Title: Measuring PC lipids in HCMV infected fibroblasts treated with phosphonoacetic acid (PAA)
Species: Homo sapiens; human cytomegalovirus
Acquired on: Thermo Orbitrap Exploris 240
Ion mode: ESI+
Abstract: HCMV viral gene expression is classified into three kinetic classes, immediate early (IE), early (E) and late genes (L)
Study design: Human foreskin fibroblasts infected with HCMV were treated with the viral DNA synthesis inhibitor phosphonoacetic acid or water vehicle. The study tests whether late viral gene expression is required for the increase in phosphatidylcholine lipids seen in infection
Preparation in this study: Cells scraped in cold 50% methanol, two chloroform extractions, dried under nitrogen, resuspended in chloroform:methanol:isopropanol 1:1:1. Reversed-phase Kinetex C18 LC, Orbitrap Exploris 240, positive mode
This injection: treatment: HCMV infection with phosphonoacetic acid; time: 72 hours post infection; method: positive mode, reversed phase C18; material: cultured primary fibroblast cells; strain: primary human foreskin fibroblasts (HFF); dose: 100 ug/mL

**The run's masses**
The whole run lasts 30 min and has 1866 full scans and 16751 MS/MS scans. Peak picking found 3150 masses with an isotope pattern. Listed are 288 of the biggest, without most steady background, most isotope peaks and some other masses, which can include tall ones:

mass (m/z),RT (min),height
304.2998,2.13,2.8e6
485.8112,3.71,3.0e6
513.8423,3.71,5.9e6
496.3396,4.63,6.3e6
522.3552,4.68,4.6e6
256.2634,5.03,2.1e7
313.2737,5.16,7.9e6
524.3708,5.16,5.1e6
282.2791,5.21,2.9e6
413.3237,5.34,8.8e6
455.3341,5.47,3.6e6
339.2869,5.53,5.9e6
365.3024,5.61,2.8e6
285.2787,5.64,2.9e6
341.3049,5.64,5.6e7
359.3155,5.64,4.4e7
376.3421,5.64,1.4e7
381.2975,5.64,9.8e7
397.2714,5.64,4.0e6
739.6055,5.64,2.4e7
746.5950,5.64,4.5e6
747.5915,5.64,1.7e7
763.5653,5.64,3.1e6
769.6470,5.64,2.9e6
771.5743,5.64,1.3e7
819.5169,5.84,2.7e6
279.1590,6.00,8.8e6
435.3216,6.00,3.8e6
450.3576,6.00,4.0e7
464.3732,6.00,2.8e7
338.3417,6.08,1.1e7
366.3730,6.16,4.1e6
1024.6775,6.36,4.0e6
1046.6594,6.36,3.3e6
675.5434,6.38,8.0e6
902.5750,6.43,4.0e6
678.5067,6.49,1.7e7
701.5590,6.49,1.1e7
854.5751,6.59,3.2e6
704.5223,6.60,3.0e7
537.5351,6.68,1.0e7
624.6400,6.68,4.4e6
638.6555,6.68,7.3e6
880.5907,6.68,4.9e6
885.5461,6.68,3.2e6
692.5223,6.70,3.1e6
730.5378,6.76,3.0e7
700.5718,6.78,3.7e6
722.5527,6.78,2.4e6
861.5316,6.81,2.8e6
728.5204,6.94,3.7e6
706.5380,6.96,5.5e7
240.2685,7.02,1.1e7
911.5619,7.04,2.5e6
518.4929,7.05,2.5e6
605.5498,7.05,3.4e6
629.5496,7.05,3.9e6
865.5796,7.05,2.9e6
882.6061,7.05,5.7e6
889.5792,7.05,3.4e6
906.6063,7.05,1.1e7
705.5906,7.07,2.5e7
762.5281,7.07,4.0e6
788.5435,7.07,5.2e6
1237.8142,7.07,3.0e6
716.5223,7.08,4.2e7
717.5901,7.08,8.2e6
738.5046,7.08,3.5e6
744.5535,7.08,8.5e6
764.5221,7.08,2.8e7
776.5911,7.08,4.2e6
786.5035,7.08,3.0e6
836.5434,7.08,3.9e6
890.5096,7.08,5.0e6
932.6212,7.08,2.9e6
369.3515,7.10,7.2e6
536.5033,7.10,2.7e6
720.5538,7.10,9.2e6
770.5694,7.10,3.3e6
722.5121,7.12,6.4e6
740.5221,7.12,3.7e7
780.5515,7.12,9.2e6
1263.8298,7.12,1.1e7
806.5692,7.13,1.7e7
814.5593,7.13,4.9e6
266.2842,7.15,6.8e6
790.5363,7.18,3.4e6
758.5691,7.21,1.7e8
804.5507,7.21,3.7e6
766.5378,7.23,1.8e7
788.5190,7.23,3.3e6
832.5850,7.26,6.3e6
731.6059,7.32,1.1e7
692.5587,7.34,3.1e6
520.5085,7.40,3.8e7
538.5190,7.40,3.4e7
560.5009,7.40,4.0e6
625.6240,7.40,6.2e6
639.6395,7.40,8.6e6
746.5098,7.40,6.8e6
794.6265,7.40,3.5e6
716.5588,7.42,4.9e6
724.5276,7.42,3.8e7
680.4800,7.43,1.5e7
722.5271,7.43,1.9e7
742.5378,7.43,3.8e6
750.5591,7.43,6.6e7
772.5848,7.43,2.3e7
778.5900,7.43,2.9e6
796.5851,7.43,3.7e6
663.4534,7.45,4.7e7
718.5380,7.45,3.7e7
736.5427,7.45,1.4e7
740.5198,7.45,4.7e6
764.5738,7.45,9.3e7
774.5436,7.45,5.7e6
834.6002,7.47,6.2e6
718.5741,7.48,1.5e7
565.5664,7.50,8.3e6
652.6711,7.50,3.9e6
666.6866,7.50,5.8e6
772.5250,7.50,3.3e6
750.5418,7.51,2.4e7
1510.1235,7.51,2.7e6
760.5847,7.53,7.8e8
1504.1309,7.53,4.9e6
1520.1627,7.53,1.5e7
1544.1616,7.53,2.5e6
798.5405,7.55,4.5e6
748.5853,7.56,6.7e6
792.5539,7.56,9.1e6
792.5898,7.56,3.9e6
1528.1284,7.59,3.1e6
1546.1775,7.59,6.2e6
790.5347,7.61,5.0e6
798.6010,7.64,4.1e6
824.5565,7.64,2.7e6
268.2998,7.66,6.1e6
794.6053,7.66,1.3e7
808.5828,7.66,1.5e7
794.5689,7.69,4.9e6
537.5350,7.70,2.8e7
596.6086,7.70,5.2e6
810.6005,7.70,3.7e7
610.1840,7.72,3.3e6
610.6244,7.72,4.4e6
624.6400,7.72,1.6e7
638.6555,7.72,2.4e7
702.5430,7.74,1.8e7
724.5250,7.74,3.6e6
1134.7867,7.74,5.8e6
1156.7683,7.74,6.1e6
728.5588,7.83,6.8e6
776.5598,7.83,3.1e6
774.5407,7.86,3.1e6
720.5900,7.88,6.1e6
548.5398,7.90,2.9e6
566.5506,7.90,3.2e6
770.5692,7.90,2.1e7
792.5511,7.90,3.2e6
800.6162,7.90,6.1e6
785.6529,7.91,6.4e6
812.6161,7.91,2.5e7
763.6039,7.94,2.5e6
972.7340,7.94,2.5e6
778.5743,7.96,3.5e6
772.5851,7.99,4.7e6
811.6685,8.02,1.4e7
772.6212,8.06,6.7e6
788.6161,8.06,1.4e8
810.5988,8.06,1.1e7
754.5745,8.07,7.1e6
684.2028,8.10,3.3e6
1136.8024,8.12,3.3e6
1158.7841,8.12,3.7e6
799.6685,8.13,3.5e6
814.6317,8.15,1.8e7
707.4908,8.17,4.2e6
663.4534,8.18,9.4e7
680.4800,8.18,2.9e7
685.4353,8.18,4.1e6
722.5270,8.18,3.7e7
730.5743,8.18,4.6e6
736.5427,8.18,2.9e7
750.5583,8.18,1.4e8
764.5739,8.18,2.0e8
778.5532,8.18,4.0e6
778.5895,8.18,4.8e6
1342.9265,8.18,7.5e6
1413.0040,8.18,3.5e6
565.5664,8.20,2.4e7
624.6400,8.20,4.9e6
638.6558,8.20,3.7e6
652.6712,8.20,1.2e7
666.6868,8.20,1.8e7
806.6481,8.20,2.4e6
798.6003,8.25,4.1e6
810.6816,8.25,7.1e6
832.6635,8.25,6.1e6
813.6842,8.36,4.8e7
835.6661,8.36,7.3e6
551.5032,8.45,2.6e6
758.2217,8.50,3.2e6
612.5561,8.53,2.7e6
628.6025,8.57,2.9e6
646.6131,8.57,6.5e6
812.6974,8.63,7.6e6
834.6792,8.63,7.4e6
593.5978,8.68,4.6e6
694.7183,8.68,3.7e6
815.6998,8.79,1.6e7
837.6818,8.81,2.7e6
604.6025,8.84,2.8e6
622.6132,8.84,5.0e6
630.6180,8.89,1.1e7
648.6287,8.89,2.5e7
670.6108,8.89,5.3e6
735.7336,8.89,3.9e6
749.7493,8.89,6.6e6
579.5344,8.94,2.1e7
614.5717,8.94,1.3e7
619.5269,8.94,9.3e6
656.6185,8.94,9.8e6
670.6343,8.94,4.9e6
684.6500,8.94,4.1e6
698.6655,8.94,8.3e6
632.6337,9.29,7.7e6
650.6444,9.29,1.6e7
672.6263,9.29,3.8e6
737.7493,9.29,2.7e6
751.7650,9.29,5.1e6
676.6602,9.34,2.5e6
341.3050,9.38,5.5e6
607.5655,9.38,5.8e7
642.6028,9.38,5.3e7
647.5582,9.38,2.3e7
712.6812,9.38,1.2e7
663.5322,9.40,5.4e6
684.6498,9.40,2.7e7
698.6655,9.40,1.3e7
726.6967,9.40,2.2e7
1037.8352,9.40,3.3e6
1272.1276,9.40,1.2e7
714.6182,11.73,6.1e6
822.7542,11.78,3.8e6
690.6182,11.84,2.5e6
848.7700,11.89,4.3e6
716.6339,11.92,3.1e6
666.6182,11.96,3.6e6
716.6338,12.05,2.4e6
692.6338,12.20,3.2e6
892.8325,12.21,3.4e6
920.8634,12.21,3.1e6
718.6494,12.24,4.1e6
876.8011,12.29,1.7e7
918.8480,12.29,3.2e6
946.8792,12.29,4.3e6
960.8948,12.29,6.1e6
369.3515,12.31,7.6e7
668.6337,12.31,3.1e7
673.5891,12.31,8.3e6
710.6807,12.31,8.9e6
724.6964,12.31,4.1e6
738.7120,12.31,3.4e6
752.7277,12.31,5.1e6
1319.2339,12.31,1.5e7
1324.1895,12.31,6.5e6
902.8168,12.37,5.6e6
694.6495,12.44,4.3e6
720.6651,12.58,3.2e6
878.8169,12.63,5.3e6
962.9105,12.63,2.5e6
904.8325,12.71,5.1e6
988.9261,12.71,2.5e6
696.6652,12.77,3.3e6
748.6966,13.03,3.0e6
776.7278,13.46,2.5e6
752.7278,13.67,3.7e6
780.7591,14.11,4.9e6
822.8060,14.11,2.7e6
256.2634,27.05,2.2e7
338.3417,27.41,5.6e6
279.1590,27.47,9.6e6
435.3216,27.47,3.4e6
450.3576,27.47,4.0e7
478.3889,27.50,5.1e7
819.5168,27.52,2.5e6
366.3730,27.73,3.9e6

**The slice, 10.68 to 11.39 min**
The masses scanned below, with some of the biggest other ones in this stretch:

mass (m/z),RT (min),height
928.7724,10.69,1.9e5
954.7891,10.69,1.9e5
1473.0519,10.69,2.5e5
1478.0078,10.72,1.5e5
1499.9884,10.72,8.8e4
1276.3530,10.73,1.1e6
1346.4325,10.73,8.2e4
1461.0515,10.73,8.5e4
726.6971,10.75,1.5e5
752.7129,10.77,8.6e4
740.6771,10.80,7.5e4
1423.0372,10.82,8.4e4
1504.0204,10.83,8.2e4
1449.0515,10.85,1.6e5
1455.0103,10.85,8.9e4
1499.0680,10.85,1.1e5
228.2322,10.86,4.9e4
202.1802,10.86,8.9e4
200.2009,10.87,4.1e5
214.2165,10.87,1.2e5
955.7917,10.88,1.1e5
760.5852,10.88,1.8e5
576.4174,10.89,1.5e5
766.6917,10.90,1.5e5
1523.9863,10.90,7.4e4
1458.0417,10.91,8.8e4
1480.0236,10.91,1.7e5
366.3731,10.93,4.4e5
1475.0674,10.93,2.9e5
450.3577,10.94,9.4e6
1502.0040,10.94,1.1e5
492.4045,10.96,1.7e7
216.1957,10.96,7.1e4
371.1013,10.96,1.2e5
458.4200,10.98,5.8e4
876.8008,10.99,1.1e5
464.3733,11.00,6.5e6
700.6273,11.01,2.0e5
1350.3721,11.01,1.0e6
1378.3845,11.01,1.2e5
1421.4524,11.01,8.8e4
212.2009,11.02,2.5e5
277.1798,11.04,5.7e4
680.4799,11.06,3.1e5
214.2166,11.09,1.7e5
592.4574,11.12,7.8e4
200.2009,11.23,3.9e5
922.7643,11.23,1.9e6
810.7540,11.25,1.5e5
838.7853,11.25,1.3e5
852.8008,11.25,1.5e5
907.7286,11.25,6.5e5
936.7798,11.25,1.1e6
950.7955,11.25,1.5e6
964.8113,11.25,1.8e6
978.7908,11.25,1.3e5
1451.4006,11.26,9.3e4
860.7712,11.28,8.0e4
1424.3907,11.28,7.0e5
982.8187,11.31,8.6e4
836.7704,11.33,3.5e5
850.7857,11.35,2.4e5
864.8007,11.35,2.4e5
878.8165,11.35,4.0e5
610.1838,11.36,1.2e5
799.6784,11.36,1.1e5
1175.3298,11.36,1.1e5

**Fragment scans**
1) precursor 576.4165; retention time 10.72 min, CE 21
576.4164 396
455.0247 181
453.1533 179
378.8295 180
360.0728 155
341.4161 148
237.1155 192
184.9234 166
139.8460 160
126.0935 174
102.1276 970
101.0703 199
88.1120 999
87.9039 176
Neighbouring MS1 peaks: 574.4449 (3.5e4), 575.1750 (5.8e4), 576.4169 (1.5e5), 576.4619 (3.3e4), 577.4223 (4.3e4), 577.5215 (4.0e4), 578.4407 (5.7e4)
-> Not annotated.

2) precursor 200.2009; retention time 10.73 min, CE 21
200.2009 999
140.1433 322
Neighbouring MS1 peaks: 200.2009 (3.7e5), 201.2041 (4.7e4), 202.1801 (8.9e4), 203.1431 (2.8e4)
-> C12H26NO+; most likely C12H25NO as [M+H]+. No structure assigned. (p = 0.76).
Peak assignments: 140.1433 = C9H18N+ | 200.2009 = precursor

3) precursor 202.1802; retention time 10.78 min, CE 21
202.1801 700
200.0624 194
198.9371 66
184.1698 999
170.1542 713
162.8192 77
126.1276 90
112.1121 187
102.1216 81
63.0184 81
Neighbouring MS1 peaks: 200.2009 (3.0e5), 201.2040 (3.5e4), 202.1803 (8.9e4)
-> C11H24NO2+; most likely C11H23NO2 as [M+H]+. No structure assigned. (p = 0.97).
Peak assignments: 112.1121 = C7H14N+ | 126.1276 = C8H16N+ | 170.1542 = C10H20NO+ | 184.1698 = C11H22NO+ | 202.1801 = precursor
Candidates for C11H23NO2 [M+H]+, with the chance of each: 11-aminoundecanoicacid, NCCCCCCCCCCC(=O)O (0.11) | other (0.89)

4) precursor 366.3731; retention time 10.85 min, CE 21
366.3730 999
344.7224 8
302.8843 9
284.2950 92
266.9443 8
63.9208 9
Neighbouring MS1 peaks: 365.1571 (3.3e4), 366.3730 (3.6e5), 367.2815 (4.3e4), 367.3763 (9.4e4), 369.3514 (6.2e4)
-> Ion formula C24H48NO+; adduct and structure open. (p = 0.92).
Peak assignments: 284.2950 = C18H38NO+ | 366.3730 = precursor
Candidates for C24H47NO [M+H]+, with the chance of each: N-cyclohexyloctadecanamide, CCCCCCCCCCCCCCCCCC(=O)NC1CCCCC1 (0.14) | other (0.86)

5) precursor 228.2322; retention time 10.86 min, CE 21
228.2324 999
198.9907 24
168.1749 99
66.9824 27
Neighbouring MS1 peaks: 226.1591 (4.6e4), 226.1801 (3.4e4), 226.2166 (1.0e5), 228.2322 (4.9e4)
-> Ion formula C14H30NO+; adduct and structure open. (p = 0.97).
Peak assignments: 168.1749 = C11H22N+ | 228.2324 = precursor

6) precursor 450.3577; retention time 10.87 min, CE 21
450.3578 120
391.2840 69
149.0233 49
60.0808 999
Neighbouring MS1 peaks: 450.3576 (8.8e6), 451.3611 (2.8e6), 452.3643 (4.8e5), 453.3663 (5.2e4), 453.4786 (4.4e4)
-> Ion formula C27H48NO4+; adduct and structure open. (p = 0.97).
Peak assignments: 60.0808 = C3H10N+ | 149.0233 = C8H5O3+ | 391.2840 = C24H39O4+ | 450.3578 = precursor

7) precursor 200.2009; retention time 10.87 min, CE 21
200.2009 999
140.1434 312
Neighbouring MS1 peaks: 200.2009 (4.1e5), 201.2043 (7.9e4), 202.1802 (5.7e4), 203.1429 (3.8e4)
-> C12H26NO+; most likely C12H25NO as [M+H]+. No structure assigned. (p = 0.76).
Peak assignments: 140.1434 = C9H18N+ | 200.2009 = precursor

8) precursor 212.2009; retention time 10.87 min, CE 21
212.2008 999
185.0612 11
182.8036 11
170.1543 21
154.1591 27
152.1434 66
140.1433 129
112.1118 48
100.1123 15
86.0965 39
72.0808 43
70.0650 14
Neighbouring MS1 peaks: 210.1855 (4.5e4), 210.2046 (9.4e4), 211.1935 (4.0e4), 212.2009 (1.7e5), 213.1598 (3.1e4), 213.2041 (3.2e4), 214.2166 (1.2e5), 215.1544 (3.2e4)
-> Ion formula C13H26NO+; adduct and structure open. (p = 0.99).
Peak assignments: 70.0650 = C4H8N+ | 72.0808 = C4H10N+ | 86.0965 = C5H12N+ | 100.1123 = C6H14N+ | 112.1118 = C7H14N+ | 140.1433 = C9H18N+ | 152.1434 = C10H18N+ | 154.1591 = C10H20N+ | 170.1543 = C10H20NO+ | 212.2008 = precursor

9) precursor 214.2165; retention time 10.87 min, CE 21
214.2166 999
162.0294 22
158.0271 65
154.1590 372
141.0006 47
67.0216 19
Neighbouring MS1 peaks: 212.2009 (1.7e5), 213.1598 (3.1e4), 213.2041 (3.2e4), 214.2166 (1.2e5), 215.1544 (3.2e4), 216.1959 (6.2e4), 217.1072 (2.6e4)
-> C13H28NO+; most likely C13H27NO as [M+H]+. No structure assigned. (p = 0.94).
Peak assignments: 154.1590 = C10H20N+ | 214.2166 = precursor

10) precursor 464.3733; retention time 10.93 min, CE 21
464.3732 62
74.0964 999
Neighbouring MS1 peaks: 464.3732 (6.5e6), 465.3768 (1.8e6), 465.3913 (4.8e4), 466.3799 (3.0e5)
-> Tentative composition C28H50NO4+. (p = 0.78).
Peak assignments: 74.0964 = C4H12N+ | 464.3732 = precursor

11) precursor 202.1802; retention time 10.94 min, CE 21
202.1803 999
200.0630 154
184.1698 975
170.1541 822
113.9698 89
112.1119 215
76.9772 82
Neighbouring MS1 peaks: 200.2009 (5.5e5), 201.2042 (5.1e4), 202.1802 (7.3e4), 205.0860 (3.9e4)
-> C11H24NO2+; most likely C11H23NO2 as [M+H]+. No structure assigned. (p = 0.97).
Peak assignments: 112.1119 = C7H14N+ | 170.1541 = C10H20NO+ | 184.1698 = C11H22NO+ | 202.1803 = precursor
Candidates for C11H23NO2 [M+H]+, with the chance of each: 11-aminoundecanoicacid, NCCCCCCCCCCC(=O)O (0.11) | other (0.89)

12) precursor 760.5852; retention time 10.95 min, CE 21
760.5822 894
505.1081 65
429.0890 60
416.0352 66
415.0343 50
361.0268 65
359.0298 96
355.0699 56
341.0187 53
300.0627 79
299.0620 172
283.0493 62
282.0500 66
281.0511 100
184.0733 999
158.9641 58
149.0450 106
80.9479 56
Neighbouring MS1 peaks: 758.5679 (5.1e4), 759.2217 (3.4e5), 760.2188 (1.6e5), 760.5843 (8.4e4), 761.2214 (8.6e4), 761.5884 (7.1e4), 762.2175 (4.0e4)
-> C42H83NO8P+; most likely C42H82NO8P as [M+H]+. No structure assigned. (p = 0.91). Class: Glycerophospholipids.
Peak assignments: 149.0450 = C5H9O5+ | 184.0733 = C5H15NO4P+ | 760.5822 = precursor

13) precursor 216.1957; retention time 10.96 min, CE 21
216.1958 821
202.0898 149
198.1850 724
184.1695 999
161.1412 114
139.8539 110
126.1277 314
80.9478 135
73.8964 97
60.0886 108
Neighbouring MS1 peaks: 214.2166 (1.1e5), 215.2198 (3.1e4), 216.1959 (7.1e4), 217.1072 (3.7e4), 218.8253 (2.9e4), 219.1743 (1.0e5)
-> C12H26NO2+; most likely C12H25NO2 as [M+H]+. No structure assigned. (p = 0.88).
Peak assignments: 126.1277 = C8H16N+ | 184.1695 = C11H22NO+ | 198.1850 = C12H24NO+ | 216.1958 = precursor

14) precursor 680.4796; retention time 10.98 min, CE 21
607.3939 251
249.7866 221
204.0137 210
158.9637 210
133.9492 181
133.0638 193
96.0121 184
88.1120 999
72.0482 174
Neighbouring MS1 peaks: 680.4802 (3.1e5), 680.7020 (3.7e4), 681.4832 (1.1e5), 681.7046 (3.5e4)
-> Ion formula C42H67NO4P+; adduct and structure open. Another ion of the same compound would help confirm this. (p = 0.93).
Peak assignments: 133.0638 = C9H9O+

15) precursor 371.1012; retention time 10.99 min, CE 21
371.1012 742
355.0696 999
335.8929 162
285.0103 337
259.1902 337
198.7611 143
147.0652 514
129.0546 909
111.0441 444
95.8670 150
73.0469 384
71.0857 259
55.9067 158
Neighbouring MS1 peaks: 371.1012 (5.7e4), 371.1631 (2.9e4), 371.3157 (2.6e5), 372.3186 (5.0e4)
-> No confident match or formula. The spectrum may be mixed.

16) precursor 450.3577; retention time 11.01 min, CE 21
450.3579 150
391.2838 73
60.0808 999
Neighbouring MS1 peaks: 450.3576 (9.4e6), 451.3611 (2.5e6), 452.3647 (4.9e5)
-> Ion formula C27H48NO4+; adduct and structure open. (p = 0.97).
Peak assignments: 60.0808 = C3H10N+ | 391.2838 = C24H39O4+ | 450.3579 = precursor

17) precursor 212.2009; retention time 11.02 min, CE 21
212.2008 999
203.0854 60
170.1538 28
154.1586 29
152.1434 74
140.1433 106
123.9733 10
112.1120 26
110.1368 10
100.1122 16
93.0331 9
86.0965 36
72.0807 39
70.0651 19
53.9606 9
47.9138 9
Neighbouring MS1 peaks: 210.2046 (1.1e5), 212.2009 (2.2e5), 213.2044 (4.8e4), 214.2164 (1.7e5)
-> Ion formula C13H26NO+; adduct and structure open. (p = 0.99).
Peak assignments: 70.0651 = C4H8N+ | 72.0807 = C4H10N+ | 86.0965 = C5H12N+ | 100.1122 = C6H14N+ | 112.1120 = C7H14N+ | 140.1433 = C9H18N+ | 152.1434 = C10H18N+ | 154.1586 = C10H20N+ | 170.1538 = C10H20NO+ | 212.2008 = precursor

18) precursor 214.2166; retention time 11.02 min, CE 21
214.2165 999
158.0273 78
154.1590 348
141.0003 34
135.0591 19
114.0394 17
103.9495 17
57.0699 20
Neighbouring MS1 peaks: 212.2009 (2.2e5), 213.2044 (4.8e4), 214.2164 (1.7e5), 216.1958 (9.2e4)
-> C13H28NO+; most likely C13H27NO as [M+H]+. No structure assigned. (p = 0.93).
Peak assignments: 57.0699 = C4H9+ | 154.1590 = C10H20N+ | 214.2165 = precursor

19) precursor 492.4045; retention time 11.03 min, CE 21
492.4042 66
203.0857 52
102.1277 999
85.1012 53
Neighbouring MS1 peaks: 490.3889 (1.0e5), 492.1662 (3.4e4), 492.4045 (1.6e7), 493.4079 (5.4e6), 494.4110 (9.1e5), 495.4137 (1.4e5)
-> Tentative composition C30H54NO4+. (p = 0.51).
Peak assignments: 85.1012 = C6H13+ | 102.1277 = C6H16N+ | 492.4042 = precursor

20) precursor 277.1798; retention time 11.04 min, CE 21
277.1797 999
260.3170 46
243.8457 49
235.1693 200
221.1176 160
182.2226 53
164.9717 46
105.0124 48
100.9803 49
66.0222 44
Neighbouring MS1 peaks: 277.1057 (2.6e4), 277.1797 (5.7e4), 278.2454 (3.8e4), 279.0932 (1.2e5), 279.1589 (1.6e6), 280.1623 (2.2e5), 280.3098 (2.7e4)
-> Tentative composition C17H25O3+. (p = 0.77).
Peak assignments: 221.1176 = C13H17O3+ | 235.1693 = C15H23O2+ | 277.1797 = precursor
Candidates for C17H24O3 [M+H]+, with the chance of each: COc1c2c(cc3c1OC(C)(C)CC3)OC(C)(C)CC2 (0.12) | COc1cc(CC=C(C)C)c(O)c2c1CCC(C)(C)O2 (0.03) | other (0.85)

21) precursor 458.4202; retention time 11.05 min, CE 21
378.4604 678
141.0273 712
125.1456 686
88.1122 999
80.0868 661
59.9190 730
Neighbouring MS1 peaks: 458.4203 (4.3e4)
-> Tentative composition C27H56NO4+. Much of the strong signal is not assigned to this ion.

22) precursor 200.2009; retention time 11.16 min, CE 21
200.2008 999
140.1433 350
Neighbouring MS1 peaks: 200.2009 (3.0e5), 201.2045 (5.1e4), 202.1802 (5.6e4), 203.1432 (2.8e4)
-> C12H26NO+; most likely C12H25NO as [M+H]+. No structure assigned. (p = 0.88).
Peak assignments: 140.1433 = C9H18N+ | 200.2008 = precursor

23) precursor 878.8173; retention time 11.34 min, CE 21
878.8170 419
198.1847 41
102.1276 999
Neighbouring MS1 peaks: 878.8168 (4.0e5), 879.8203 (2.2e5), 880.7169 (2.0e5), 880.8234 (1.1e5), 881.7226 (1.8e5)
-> Ion formula C55H108NO6+; adduct and structure open. (p = 0.94).
Peak assignments: 198.1847 = C12H24NO+ | 878.8170 = precursor

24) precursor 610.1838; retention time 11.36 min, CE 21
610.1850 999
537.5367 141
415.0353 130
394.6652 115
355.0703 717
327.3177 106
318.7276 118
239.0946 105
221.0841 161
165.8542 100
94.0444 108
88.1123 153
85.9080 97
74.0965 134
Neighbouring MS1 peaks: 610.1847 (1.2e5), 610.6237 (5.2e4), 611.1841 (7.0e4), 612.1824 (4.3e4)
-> No confident match or formula.

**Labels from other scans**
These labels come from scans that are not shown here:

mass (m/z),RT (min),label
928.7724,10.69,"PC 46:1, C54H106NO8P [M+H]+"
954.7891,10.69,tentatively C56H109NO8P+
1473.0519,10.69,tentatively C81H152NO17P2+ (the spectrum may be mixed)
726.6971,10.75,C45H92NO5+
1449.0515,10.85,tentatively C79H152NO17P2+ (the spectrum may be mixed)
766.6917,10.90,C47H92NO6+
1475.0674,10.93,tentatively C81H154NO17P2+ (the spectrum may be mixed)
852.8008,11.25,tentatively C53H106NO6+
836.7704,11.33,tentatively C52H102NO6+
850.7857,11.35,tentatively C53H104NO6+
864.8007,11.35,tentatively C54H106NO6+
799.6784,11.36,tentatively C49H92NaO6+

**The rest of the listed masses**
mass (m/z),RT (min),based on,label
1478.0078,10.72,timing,probably [M+Na]+ of the molecule that gives 1473.0519 (tentatively C81H148O17P2)
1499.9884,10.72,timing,probably [M+2Na-H]+ of the molecule that gives 1473.0519 (tentatively C81H148O17P2)
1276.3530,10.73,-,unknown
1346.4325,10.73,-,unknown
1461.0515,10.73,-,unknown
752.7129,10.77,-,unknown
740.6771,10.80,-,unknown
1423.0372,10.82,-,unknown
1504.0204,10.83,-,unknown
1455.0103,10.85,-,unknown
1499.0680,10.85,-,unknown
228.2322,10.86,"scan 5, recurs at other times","C14H30NO+ (perhaps background, or a peak's tail)"
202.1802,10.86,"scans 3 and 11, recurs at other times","probably C11H23NO2 [M+H]+ (perhaps background, or a peak's tail)"
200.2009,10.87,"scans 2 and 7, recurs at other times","probably C12H25NO [M+H]+ (perhaps background, or a peak's tail)"
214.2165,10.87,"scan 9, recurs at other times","probably C13H27NO [M+H]+ (perhaps background, or a peak's tail)"
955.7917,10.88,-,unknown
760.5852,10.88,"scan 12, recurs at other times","probably C42H82NO8P [M+H]+ (perhaps background, or a peak's tail)"
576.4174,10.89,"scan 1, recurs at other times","unknown (perhaps background, or a peak's tail)"
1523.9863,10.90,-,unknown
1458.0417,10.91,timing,probably [M+H]+ of the molecule that gives 1475.0674 (tentatively C81H150O17P2)
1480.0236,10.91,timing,probably [M+Na]+ of the molecule that gives 1475.0674 (tentatively C81H150O17P2)
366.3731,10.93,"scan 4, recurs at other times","C24H48NO+ (perhaps background, or a peak's tail)"
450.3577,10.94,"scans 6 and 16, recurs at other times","C27H48NO4+ (perhaps background, or a peak's tail)"
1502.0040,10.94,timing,probably [M+2Na-H]+ of the molecule that gives 1475.0674 (tentatively C81H150O17P2)
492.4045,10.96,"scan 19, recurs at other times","tentatively C30H54NO4+ (perhaps background, or a peak's tail)"
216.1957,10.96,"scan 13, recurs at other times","probably C12H25NO2 [M+H]+ (perhaps background, or a peak's tail)"
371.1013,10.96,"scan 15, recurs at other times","unknown (perhaps background, or a peak's tail)"
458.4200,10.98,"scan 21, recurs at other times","tentatively C27H56NO4+ (the spectrum may be mixed) (perhaps background, or a peak's tail)"
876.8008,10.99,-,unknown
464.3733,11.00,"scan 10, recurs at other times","tentatively C28H50NO4+ (perhaps background, or a peak's tail)"
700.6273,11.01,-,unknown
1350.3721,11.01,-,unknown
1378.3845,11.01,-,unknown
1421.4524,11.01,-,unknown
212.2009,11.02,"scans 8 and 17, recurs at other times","C13H26NO+ (perhaps background, or a peak's tail)"
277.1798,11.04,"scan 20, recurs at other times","tentatively C17H25O3+ (perhaps background, or a peak's tail)"
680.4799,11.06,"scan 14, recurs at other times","probably C42H67NO4P+ (perhaps background, or a peak's tail)"
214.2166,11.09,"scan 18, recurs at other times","probably C13H27NO [M+H]+ (perhaps background, or a peak's tail)"
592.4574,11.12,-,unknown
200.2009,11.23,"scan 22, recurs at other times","probably C12H25NO [M+H]+ (perhaps background, or a peak's tail)"
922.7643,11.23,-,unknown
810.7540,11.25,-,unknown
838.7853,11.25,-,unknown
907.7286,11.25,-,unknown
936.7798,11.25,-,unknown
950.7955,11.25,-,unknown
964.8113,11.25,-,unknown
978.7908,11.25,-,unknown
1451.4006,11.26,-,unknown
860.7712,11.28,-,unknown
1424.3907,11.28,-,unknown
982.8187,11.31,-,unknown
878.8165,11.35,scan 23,C55H108NO6+
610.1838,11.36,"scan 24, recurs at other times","unknown (perhaps background, or a peak's tail)"
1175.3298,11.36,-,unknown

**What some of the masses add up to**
- At 10.69 min, 3 masses probably come from one molecule, C81H148O17P2: 1473.0519 [M+NH4]+, 1478.0078 [M+Na]+ and 1499.9884 [M+2Na-H]+.
- At 10.93 min, 4 masses probably come from one molecule, C81H150O17P2: 1475.0674 [M+NH4]+, 1458.0417 [M+H]+, 1480.0236 [M+Na]+ and 1502.0040 [M+2Na-H]+.